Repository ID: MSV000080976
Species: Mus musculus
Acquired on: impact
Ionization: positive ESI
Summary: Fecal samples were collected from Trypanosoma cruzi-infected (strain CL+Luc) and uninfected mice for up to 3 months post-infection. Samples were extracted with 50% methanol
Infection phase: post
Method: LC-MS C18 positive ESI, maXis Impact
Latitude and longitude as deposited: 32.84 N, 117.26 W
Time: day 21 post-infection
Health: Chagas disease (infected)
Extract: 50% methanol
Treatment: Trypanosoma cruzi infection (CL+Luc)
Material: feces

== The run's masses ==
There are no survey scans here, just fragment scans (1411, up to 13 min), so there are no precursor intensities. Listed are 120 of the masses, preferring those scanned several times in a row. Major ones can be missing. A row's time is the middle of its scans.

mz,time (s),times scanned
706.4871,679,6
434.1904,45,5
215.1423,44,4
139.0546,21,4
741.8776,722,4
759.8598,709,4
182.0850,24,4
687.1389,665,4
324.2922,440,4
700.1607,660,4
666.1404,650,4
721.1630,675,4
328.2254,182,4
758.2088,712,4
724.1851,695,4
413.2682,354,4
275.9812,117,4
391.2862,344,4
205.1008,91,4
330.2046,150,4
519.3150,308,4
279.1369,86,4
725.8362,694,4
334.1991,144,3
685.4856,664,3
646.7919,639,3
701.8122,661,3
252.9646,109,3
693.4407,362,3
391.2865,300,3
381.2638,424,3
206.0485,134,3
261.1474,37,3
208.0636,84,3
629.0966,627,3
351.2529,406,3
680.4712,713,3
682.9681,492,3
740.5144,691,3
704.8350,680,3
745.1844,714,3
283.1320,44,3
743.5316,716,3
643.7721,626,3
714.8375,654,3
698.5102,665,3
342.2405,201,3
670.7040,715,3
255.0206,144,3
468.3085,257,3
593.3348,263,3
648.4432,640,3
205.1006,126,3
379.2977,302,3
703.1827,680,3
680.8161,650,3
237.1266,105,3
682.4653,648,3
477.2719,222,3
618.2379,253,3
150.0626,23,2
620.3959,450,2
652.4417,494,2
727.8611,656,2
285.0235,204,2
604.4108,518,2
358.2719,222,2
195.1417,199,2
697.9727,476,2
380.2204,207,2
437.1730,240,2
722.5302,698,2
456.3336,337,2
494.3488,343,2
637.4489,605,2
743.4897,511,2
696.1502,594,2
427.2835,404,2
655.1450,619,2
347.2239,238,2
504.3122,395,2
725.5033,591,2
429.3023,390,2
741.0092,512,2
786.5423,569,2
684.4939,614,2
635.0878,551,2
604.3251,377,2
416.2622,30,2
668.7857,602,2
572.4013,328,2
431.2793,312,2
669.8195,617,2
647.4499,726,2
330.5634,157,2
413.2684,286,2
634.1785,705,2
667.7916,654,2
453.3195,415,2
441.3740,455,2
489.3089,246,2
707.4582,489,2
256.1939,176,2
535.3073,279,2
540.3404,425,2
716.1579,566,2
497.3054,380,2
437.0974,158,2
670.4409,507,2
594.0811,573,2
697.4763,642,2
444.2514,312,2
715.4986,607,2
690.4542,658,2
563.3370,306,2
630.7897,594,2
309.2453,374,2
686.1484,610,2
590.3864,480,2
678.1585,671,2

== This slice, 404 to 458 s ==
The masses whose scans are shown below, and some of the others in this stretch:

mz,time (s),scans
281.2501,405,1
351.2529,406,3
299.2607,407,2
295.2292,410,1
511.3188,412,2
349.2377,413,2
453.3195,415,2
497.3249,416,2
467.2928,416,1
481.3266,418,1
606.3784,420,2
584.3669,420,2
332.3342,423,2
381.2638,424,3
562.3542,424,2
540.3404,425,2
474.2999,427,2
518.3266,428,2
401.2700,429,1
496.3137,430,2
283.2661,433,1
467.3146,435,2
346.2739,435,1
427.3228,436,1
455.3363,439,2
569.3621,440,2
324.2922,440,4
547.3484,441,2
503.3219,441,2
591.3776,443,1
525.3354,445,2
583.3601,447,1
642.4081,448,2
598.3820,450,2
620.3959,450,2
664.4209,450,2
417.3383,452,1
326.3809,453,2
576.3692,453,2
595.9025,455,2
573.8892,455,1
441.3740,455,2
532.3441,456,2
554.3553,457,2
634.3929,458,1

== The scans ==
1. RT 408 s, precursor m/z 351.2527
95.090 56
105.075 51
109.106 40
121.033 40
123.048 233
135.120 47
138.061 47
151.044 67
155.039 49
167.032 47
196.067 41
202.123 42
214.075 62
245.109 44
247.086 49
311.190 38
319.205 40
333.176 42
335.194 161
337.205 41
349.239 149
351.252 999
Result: Best ion formula, uncertain: C19H36NaO4+. This ion alone may not settle the call.

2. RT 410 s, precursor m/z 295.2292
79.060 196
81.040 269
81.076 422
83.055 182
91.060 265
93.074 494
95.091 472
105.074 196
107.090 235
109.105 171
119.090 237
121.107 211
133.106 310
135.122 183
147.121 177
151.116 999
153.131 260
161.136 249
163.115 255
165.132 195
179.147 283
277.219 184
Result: Ion formula C18H31O3+; adduct and structure open. This scan alone may not settle the call. Much of the strong signal is not assigned to this ion.

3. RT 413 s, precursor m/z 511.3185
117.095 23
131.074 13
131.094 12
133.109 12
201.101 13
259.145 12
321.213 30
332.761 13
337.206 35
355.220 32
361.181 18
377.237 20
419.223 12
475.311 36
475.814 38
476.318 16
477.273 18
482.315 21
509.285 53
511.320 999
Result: Ion formula C26H49NaO6P+; adduct and structure open. This ion alone may not settle the call.

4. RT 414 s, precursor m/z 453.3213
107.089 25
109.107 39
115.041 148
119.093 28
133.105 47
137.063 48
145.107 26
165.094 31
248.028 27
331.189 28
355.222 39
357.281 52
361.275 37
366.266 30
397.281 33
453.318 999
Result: Small ions: 165.094 C10H13O2+, 115.041 C5H7O3+.

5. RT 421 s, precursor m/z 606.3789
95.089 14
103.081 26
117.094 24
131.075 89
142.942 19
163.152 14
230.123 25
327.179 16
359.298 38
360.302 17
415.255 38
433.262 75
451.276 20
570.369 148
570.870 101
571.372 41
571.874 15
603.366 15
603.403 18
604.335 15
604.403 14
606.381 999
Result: Unknown.

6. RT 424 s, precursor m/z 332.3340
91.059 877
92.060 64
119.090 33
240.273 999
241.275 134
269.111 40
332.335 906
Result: Ion formula C23H42N+; adduct and structure open. This scan alone may not settle the call.

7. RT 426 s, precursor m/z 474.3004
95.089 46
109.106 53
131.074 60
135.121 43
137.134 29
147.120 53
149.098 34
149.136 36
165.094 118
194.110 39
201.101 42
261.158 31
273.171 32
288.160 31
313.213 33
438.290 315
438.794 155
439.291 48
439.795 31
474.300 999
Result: Small ions: 165.094 C10H13O2+, 137.134 C10H17+.

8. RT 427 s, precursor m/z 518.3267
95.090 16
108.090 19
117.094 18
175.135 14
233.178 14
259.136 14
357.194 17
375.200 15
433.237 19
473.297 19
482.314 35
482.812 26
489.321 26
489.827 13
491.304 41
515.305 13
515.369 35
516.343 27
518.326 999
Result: Best ion formula, uncertain: C26H49NO7P+. This scan alone may not settle the call.

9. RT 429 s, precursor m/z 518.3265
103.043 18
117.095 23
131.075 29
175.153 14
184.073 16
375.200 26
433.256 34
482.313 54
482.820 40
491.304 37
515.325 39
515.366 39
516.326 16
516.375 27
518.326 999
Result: Best ion formula, uncertain: C26H49NO7P+. This scan alone may not settle the call.

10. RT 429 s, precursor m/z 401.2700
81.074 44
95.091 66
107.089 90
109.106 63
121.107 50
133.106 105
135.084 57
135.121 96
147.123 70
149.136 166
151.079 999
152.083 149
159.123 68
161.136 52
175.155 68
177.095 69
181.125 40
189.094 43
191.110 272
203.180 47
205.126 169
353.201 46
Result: Best ion formula, uncertain: C25H37O4+. This scan alone may not settle the call. Much of the strong signal is not assigned to this ion.

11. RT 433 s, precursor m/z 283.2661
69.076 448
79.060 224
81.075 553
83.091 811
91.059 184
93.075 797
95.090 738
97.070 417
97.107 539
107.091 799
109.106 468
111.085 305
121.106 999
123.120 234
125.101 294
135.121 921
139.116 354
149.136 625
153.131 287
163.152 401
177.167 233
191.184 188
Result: Best ion formula, uncertain: C18H35O2+. This scan alone may not settle the call. Much of the strong signal is not assigned to this ion.

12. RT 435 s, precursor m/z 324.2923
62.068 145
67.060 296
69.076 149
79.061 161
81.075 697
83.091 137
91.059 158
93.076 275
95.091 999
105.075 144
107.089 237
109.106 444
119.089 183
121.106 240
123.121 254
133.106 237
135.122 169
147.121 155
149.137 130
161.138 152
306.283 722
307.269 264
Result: Best ion formula, uncertain: C20H38NO2+. This scan alone may not settle the call. Much of the strong signal is not assigned to this ion.

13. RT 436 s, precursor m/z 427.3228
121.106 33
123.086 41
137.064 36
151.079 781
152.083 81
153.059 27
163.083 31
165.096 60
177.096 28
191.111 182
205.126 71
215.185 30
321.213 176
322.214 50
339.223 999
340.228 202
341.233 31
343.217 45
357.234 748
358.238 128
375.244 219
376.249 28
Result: Best ion formula, uncertain: C28H43O3+. Much of the strong signal is not assigned to this ion.

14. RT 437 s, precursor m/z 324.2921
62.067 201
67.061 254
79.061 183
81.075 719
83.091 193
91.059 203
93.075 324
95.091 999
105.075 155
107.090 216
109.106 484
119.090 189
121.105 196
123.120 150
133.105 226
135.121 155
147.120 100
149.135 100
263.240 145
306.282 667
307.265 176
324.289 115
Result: Ion formula C20H38NO2+; adduct and structure open. This scan alone may not settle the call. Much of the strong signal is not assigned to this ion.

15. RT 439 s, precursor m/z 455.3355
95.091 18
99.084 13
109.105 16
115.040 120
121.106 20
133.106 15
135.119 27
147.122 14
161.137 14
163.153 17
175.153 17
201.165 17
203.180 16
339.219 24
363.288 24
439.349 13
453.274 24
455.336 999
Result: Best ion formula, uncertain: C24H48NaO6+. This scan alone may not settle the call.

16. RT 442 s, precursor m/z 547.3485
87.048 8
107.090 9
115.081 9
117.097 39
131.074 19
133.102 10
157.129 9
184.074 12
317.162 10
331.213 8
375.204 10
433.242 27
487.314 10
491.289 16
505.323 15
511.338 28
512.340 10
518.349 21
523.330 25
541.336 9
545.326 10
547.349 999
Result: Mass differences fit C4H8 to 491.289. Small ions: 133.102 C10H13+.

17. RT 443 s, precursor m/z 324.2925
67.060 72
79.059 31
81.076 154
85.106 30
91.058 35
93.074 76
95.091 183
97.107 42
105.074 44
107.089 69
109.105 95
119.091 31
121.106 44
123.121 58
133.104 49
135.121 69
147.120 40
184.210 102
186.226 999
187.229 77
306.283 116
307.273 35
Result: Ion formula C20H38NO2+; adduct and structure open. Much of the strong signal is not assigned to this ion.

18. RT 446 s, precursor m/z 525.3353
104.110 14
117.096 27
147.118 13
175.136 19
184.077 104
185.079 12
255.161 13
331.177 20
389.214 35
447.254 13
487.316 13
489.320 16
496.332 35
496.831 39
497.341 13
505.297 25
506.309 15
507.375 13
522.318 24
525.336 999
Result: Mass differences fit CO to 497.341. Small ions: 147.118 C11H15+.

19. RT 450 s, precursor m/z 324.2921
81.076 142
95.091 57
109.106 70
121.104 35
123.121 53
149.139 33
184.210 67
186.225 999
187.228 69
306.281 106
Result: Ion formula C20H38NO2+; adduct and structure open. Much of the strong signal is not assigned to this ion.

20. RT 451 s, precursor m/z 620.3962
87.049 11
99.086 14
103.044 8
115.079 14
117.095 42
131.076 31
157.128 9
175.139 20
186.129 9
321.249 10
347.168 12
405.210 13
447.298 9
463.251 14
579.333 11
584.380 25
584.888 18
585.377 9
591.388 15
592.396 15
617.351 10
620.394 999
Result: Mass differences fit 2 H2O to 584.380.

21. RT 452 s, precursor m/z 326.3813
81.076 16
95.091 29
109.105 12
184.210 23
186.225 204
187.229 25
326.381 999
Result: Ion formula C22H48N+; adduct and structure open. This scan alone may not settle the call.

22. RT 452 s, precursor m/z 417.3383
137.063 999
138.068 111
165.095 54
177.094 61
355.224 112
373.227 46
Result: Ion formula C27H45O3+; adduct and structure open. This scan alone may not settle the call. Much of the strong signal is not assigned to this ion.

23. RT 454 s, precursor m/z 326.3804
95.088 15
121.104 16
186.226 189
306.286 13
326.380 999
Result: Tentatively Didecyl-dimethylammonium, CCCCCCCCCC[N+](C)(C)CCCCCCCCCC or a related isomer (C22H48N, [M]+).

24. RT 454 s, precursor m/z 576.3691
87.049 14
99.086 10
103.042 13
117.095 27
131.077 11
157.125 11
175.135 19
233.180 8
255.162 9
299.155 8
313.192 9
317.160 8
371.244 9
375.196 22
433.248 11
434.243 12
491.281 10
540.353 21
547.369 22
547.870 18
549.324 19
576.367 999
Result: Mass differences fit 2 H2O to 540.353. Small ions: 157.125 C9H17O2+.

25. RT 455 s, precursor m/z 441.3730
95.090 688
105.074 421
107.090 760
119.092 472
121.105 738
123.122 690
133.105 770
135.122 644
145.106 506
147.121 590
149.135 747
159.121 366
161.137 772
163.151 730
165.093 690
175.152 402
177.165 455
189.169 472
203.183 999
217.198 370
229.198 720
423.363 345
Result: Ion formula C30H49O2+; adduct and structure open. This scan alone may not settle the call. Much of the strong signal is not assigned to this ion.

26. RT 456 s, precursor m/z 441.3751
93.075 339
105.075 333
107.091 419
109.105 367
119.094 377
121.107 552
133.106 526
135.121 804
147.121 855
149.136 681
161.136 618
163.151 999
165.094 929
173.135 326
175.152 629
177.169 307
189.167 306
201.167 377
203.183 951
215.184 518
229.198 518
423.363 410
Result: Ion formula C30H49O2+; adduct and structure open. This scan alone may not settle the call. Much of the strong signal is not assigned to this ion.

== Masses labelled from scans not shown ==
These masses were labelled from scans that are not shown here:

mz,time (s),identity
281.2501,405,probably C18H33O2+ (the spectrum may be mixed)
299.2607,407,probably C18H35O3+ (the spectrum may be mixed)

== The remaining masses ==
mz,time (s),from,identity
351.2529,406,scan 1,tentatively C19H36NaO4+
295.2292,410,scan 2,probably C18H31O3+ (the spectrum may be mixed)
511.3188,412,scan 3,probably C26H49NaO6P+
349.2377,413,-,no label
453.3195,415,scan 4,no label
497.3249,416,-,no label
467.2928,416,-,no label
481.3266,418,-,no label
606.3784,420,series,"likely a PEG-type polymer or detergent, in a series 44.026 Da apart in neutral mass"
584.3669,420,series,"likely a PEG-type polymer or detergent, in a series 44.026 Da apart in neutral mass"
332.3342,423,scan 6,probably C23H42N+
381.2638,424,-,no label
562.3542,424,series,"likely a PEG-type polymer or detergent, in a series 44.026 Da apart in neutral mass"
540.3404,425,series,"likely a PEG-type polymer or detergent, in a series 44.026 Da apart in neutral mass"
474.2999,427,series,"likely a PEG-type polymer or detergent, in a series 44.026 Da apart in neutral mass"
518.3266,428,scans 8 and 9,"tentatively C26H49NO7P+, in a PEG-type series, so probably a contaminant"
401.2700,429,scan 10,tentatively C25H37O4+ (the spectrum may be mixed)
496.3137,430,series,"likely a PEG-type polymer or detergent, in a series 44.026 Da apart in neutral mass"
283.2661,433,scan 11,tentatively C18H35O2+ (the spectrum may be mixed)
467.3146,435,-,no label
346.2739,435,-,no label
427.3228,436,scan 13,tentatively C28H43O3+ (the spectrum may be mixed)
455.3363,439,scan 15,tentatively C24H48NaO6+
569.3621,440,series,"likely a PEG-type polymer or detergent, in a series 44.026 Da apart in neutral mass"
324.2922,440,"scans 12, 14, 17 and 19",tentatively C20H38NO2+ (the spectrum may be mixed)
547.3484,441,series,"likely a PEG-type polymer or detergent, in a series 44.026 Da apart in neutral mass"
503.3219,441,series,"likely a PEG-type polymer or detergent, in a series 44.026 Da apart in neutral mass"
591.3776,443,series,"likely a PEG-type polymer or detergent, in a series 44.026 Da apart in neutral mass"
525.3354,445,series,"likely a PEG-type polymer or detergent, in a series 44.026 Da apart in neutral mass"
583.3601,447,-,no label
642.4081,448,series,"likely a PEG-type polymer or detergent, in a series 44.026 Da apart in neutral mass"
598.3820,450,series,"likely a PEG-type polymer or detergent, in a series 44.026 Da apart in neutral mass"
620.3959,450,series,"likely a PEG-type polymer or detergent, in a series 44.026 Da apart in neutral mass"
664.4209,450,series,"likely a PEG-type polymer or detergent, in a series 44.026 Da apart in neutral mass"
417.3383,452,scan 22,probably C27H45O3+ (the spectrum may be mixed)
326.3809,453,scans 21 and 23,"tentatively Didecyl-dimethylammonium or an isomer, C22H48N [M]+, usually a lab contaminant"
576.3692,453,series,"likely a PEG-type polymer or detergent, in a series 44.026 Da apart in neutral mass"
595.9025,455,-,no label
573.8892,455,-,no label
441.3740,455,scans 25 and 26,probably C30H49O2+ (the spectrum may be mixed)
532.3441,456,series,"likely a PEG-type polymer or detergent, in a series 44.026 Da apart in neutral mass"
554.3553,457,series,"likely a PEG-type polymer or detergent, in a series 44.026 Da apart in neutral mass"
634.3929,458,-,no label